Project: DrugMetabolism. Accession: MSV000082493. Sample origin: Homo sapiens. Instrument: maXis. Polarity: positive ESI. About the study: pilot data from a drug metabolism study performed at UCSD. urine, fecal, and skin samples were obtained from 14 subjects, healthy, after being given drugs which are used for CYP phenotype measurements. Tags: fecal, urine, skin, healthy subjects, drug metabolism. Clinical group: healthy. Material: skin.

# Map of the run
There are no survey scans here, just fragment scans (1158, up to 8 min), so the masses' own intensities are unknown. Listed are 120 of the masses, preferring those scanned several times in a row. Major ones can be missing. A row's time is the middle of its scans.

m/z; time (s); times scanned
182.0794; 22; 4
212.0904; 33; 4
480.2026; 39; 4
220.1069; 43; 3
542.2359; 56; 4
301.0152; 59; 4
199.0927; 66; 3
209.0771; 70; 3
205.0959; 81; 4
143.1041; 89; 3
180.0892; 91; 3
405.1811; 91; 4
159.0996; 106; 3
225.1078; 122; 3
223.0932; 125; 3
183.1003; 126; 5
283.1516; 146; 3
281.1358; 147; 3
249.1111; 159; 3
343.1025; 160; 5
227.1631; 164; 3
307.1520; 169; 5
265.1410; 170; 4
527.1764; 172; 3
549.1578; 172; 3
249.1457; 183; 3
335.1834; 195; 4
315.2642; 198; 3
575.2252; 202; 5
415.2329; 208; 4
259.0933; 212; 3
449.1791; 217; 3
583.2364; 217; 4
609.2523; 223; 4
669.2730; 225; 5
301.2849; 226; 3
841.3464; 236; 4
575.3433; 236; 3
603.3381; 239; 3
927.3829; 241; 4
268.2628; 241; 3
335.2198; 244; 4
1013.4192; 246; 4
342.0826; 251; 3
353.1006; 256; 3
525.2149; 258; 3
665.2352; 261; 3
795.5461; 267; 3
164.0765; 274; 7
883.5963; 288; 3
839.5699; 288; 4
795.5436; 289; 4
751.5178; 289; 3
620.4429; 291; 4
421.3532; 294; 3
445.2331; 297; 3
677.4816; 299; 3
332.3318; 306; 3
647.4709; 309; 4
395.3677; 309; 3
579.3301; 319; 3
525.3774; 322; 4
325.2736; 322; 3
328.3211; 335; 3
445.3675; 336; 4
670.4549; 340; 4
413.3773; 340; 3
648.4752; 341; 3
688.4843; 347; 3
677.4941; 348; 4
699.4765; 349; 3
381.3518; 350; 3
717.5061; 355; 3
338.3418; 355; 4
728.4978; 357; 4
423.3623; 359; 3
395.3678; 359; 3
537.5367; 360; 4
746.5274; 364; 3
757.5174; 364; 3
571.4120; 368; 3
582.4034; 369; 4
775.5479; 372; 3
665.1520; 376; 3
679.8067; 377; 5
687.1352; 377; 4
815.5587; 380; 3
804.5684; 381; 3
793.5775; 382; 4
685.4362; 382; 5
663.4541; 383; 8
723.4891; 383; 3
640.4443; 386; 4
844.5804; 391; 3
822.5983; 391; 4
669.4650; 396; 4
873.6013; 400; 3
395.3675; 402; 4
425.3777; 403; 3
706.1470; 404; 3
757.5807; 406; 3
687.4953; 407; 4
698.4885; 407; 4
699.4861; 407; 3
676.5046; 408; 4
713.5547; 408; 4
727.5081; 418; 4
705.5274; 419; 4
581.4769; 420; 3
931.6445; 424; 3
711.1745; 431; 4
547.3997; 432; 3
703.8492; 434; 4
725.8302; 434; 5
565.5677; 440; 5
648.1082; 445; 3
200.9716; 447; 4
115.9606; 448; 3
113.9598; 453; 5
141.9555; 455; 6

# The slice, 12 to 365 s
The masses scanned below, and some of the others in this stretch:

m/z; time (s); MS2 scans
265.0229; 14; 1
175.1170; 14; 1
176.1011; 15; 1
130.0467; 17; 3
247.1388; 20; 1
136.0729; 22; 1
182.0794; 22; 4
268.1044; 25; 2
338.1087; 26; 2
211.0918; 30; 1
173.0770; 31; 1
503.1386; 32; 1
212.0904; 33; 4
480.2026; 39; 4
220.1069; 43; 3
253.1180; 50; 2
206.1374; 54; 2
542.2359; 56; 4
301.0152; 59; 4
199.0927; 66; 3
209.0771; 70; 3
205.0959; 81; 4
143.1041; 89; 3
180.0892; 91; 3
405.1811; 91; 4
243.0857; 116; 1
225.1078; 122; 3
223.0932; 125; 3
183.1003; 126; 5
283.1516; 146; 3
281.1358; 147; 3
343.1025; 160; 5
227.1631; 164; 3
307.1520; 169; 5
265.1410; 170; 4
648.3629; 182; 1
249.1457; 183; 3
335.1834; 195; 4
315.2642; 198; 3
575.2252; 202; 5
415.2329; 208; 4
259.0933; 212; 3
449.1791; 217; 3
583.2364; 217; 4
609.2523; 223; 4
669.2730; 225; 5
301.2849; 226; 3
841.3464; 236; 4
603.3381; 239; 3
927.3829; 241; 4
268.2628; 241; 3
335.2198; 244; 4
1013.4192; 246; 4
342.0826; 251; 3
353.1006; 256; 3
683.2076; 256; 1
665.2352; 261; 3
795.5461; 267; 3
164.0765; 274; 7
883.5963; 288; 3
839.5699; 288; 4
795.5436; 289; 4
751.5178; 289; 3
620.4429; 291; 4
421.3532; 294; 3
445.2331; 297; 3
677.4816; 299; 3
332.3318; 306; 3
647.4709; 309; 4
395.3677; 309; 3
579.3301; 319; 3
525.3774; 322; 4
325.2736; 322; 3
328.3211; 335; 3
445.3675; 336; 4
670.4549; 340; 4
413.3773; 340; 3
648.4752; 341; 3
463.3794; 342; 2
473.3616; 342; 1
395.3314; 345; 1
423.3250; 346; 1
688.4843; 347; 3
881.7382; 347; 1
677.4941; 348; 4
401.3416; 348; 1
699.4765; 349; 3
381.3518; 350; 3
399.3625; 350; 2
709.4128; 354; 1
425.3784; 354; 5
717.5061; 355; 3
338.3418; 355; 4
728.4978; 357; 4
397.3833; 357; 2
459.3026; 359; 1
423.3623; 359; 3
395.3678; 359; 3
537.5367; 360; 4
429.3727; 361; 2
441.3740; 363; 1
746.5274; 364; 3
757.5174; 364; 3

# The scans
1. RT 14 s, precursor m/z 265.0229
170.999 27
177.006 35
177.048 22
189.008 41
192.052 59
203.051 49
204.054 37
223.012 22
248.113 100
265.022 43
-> Neutral losses: C2H2O to 223.012. Formula: undetermined. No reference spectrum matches.

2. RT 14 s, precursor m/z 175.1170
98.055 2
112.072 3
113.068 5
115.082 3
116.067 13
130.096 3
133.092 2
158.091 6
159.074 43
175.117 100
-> Composition C6H15N4O2+; not identified further.

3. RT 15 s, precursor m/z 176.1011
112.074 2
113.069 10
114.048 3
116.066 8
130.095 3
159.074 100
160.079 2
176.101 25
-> Ion formula probably C6H14N3O3+. A better scan would help confirm this.

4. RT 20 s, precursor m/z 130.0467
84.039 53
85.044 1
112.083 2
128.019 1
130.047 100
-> Composition C3H9NNaO3+; not identified further. A better scan would help confirm this.

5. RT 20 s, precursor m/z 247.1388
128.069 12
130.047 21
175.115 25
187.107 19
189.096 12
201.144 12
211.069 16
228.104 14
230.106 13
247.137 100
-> Ion formula probably C9H19N4O4+. A better scan would help confirm this.

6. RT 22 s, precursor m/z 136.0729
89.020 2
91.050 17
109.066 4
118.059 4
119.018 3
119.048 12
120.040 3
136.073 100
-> Ion formula probably C6H11NNaO+. A better scan would help confirm this.

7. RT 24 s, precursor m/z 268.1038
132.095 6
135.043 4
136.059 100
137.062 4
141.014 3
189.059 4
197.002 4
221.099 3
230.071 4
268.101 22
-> Ion formula probably C10H14N5O4+. Confidence 0.68. Likely class: Purine nucleosides.
Chance of each structure for C10H13N5O4 [M+H]+: Adenosine, Nc1ncnc2c1ncn2C1OC(CO)C(O)C1O (0.26) | other (0.74)
Peak assignments: m/z 268.101 precursor | m/z 136.059 C4H10NO4+ loss of C6H4N4

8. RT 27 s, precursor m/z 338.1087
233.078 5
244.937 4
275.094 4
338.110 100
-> Ion formula probably C12H20NO10+. Another ion of the same compound would help confirm this.

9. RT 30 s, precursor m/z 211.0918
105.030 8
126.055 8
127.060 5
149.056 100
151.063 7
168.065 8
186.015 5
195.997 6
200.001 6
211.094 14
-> Ion formula probably C9H16NaO4+. A better scan would help confirm this. Confidence 0.71.
Peak assignments: m/z 211.094 precursor | m/z 149.056 C7H10NaO2+ loss of C2H6O2 | m/z 105.030 C5H6NaO+ loss of C4H10O3

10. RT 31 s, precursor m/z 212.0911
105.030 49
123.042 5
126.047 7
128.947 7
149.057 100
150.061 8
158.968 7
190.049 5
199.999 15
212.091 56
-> Ion C10H14NO4+, likely [M+NH4]+ of C10H10O4; structure open. Much of the strong signal is not assigned to this ion.

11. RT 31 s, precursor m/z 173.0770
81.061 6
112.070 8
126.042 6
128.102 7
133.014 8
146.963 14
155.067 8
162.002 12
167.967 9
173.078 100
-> Ion formula probably C6H14NaO4+. Another ion of the same compound would help confirm this.

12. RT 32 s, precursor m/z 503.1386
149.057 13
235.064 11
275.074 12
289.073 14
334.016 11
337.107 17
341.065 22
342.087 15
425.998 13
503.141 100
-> Candidate ion formulas, none certain: C25H29O7P2+ 0.24. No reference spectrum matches.

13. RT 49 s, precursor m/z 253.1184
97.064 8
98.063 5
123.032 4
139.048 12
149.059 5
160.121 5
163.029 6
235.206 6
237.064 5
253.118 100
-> Ion formula probably C12H17N2O4+. A better scan would help confirm this.

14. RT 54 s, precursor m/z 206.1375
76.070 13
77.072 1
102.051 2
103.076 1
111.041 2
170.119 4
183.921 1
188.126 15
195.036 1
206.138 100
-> Ion formula probably C9H20NO4+. A better scan would help confirm this.

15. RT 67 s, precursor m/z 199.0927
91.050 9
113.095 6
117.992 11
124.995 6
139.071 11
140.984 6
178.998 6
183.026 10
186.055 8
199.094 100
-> Composition C8H16NaO4+; not identified further. Another ion of the same compound would help confirm this.

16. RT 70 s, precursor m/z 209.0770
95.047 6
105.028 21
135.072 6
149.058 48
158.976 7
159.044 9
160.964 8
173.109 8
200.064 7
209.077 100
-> Ion formula probably C9H14NaO4+. A better scan would help confirm this.

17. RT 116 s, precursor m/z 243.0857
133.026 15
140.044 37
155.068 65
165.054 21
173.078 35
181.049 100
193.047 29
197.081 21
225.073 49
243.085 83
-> Ion C11H15O6+, likely [M+H]+ of C11H14O6; structure open. Confidence 0.81.
Chance of each structure for C11H14O6 [M+H]+: 2,3-dihydroxy-1-(4-hydroxy-3,5-dimethoxyphenyl)propan-1-one, COc1cc(C(=O)C(O)CO)cc(OC)c1O (0.26) | 3,3-dihydroxy-1-(4-hydroxy-3,5-dimethoxyphenyl)propan-1-one, COc1cc(C(=O)CC(O)O)cc(OC)c1O (0.05) | syringylglycerol, COc1cc(C(=O)OCCO)cc(OC)c1O (0.03) | other (0.66)
Peak assignments: m/z 243.085 precursor | m/z 225.073 C11H13O5+ loss of H2O | m/z 197.081 C10H13O4+ loss of CH2O2 | m/z 193.047 C10H9O4+ | m/z 181.049 C9H9O4+ loss of C2H6O2 | m/z 165.054 C9H9O3+ loss of C2H6O3 | m/z 155.068 C8H11O3+ loss of C3H4O3 | m/z 133.026 C8H5O2+

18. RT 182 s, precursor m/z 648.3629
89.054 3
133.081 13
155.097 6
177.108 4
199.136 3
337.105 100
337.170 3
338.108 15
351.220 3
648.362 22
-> Formula C39H43F2N7 ([M+H]+), rings plus double bonds: 21. No structure assigned.
Peak assignments: m/z 648.362 precursor | m/z 155.097 C8H12FN2+ | m/z 133.081 C7H11F2+

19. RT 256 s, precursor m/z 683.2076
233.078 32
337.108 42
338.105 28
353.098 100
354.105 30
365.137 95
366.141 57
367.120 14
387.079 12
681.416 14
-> Composition C36H36NaO12+; not identified further. Confidence 0.94.
Peak assignments: m/z 387.079 C21H16NaO6+

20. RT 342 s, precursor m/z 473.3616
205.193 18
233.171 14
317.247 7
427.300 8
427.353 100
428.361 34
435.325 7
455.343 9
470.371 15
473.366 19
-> Composition C30H49O4+; not identified further. Confidence 0.99.
Peak assignments: m/z 427.353 C29H47O2+ loss of CH2O2 | m/z 317.247 C21H33O2+ loss of C9H16O2 | m/z 233.171 C12H25O4+ | m/z 205.193 C15H25+

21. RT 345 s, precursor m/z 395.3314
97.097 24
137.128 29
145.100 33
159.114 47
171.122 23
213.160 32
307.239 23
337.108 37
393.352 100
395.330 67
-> Ion formula probably C28H43O+. A better scan would help confirm this. Much of the strong signal is not assigned to this ion.

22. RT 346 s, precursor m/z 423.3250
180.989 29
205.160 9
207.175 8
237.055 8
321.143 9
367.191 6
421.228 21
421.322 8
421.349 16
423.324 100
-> Ion formula probably C27H44NaO2+. Another ion of the same compound would help confirm this.

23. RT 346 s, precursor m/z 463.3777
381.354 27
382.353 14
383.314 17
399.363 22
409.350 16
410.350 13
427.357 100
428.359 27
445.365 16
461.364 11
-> Ion formula probably C29H51O4+. Confidence 0.87. Likely class: Steroids and steroid derivatives.
Peak assignments: m/z 445.365 C29H49O3+ loss of H2O | m/z 427.357 C29H47O2+ loss of 2 H2O | m/z 399.363 C28H47O+ loss of CH2O2 + H2O | m/z 383.314 C23H43O4+ loss of C6H8

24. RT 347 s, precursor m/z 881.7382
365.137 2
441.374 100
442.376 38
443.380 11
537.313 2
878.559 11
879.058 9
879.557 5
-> Ion formula probably C60H97O4+. Confidence 0.79. Likely class: Prenol lipids.
Peak assignments: m/z 441.374 C30H49O2+

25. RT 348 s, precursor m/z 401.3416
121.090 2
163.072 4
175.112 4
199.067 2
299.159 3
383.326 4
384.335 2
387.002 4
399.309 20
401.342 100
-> Ion formula probably C27H45O2+.

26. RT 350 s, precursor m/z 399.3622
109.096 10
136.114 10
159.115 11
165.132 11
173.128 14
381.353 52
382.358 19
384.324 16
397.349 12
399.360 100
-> Ion formula probably C28H47O+.

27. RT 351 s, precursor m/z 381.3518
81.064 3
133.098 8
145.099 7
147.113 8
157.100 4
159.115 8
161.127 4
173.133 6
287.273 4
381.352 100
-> Ion formula probably C28H45+.

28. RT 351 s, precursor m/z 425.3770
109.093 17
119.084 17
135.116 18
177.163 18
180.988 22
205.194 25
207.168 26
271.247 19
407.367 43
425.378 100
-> Composition C30H49O+; not identified further.

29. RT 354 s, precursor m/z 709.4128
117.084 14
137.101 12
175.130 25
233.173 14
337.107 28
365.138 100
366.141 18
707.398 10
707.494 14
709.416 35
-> Formula: undetermined. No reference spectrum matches.

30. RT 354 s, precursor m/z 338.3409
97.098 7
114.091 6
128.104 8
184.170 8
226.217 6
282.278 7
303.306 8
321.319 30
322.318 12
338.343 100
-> Composition C22H44NO+; not identified further. Confidence 0.97. Likely class: Fatty Acyls.
Peak assignments: m/z 338.343 precursor | m/z 303.306 C22H39+ loss of H2O + NH3 | m/z 282.278 C18H36NO+ loss of C4H8 | m/z 226.217 C14H28NO+ loss of C8H16 | m/z 184.170 C11H22NO+ loss of C11H22 | m/z 114.091 C6H12NO+

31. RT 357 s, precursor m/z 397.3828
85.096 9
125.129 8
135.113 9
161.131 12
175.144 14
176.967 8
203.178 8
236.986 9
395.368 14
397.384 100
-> Ion formula probably C29H49+.

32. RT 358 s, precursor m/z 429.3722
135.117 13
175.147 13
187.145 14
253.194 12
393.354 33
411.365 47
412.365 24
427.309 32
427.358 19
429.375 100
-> Ion formula probably C29H49O2+.

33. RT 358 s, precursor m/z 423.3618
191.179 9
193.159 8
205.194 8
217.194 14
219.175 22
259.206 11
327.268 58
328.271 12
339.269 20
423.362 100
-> Ion C30H47O+, likely [M+H]+ of C30H46O; structure open. Confidence 0.83.
Peak assignments: m/z 423.362 precursor | m/z 339.269 C24H35O+ loss of C6H12 | m/z 327.268 C23H35O+ loss of C7H12 | m/z 259.206 C18H27O+ loss of C12H20 | m/z 219.175 C15H23O+ | m/z 217.194 C16H25+ | m/z 205.194 C15H25+ | m/z 193.159 C13H21O+ | m/z 191.179 C14H23+

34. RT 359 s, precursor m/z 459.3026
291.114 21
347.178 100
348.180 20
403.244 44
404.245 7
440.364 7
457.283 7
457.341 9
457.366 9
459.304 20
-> Ion formula probably C30H39N2O2+. Confidence 0.68.
Peak assignments: m/z 347.178 C22H23N2O2+ loss of C8H16 | m/z 291.114 C18H15N2O2+ loss of C12H24

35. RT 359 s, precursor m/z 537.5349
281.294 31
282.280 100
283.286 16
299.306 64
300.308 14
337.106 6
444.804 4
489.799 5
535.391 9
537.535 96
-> Tentatively N-[2-(hexadecanoylamino)ethyl]hexadecanamide, CCCCCCCCCCCCCCCC(=O)NCCNC(=O)CCCCCCCCCCCCCCC or a related isomer (C34H68N2O2, [M+H]+). Confidence 0.64. Likely class: Fatty Acyls.
Peak assignments: m/z 537.535 precursor | m/z 299.306 C18H39N2O+ | m/z 282.280 C18H36NO+ | m/z 281.294 C18H37N2+

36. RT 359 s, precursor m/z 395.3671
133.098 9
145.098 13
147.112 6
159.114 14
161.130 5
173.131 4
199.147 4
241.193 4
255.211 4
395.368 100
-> Composition C29H47+; not identified further. A better scan would help confirm this.

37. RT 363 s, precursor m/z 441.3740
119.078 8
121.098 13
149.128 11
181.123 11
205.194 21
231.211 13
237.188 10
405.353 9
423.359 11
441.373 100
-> Ion formula probably C30H49O2+.

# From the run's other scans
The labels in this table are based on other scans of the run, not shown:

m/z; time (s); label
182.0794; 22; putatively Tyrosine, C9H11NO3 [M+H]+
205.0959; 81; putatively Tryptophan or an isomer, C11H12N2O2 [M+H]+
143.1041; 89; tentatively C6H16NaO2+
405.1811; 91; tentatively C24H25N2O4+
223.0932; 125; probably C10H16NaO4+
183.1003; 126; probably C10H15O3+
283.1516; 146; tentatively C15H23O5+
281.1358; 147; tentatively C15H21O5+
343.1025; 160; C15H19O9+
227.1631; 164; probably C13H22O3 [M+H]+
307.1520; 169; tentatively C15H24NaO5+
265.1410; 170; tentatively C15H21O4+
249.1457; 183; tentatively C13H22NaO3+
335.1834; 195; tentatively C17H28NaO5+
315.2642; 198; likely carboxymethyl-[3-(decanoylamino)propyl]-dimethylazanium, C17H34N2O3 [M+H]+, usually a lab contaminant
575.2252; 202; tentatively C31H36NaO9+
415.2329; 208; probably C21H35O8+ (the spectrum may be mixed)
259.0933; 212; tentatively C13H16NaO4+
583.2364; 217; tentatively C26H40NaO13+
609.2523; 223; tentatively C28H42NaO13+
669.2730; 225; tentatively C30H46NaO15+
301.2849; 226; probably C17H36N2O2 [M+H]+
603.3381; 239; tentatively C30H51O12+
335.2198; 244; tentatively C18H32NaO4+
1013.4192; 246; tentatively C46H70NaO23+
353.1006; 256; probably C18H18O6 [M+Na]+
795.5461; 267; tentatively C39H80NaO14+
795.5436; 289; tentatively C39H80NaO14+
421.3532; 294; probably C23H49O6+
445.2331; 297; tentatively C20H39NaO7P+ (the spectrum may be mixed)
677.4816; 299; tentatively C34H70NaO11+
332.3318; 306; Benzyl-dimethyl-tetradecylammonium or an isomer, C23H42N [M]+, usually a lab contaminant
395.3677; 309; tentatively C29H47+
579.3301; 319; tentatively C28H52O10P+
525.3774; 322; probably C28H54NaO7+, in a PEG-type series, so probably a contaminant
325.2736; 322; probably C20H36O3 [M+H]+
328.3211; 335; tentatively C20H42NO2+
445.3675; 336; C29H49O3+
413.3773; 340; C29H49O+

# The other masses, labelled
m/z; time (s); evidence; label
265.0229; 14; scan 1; unassigned
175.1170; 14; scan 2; probably C6H15N4O2+
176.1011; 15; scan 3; tentatively C6H14N3O3+
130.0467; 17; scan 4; probably C3H9NNaO3+
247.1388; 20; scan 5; tentatively C9H19N4O4+
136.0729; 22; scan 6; tentatively C6H11NNaO+
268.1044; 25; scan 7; tentatively C10H14N5O4+
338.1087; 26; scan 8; tentatively C12H20NO10+
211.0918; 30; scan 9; tentatively C9H16NaO4+
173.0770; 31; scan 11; tentatively C6H14NaO4+
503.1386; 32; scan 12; unassigned
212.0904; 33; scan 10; probably C10H10O4 [M+NH4]+ (the spectrum may be mixed)
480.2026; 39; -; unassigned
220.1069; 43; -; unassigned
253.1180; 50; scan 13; tentatively C12H17N2O4+
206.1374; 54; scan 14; tentatively C9H20NO4+
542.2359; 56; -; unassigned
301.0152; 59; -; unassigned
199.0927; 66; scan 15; probably C8H16NaO4+
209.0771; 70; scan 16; tentatively C9H14NaO4+
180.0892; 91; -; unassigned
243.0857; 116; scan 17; probably C11H14O6 [M+H]+
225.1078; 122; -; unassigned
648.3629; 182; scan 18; probably C39H43F2N7 [M+H]+
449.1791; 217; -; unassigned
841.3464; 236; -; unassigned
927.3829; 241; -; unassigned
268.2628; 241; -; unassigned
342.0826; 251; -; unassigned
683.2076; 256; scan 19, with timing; probably [2M+Na]+ of the molecule that gives 353.1006 (C18H18O6)
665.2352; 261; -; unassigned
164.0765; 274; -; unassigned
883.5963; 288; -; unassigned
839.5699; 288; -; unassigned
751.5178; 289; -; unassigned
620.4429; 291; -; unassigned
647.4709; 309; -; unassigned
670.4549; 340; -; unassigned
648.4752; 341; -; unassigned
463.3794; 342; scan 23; tentatively C29H51O4+
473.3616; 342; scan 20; C30H49O4+
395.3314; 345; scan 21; tentatively C28H43O+ (the spectrum may be mixed)
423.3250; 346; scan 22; tentatively C27H44NaO2+
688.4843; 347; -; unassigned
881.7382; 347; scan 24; tentatively C60H97O4+
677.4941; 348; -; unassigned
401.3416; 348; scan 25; tentatively C27H45O2+
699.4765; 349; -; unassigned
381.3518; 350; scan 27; tentatively C28H45+
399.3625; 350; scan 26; tentatively C28H47O+
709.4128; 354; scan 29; unassigned
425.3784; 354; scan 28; probably C30H49O+
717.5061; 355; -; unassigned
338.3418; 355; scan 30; C22H44NO+
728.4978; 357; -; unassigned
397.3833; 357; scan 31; tentatively C29H49+
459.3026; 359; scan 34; tentatively C30H39N2O2+
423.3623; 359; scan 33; probably C30H46O [M+H]+
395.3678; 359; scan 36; probably C29H47+
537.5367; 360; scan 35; tentatively N-[2-(hexadecanoylamino)ethyl]hexadecanamide or an isomer, C34H68N2O2 [M+H]+, usually a lab contaminant
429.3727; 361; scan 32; tentatively C29H49O2+
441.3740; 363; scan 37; tentatively C30H49O2+
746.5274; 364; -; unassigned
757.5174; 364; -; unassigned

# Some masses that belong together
- At 256 s, 2 masses probably come from one molecule, C18H18O6: 353.1006 [M+Na]+ and 683.2076 [2M+Na]+.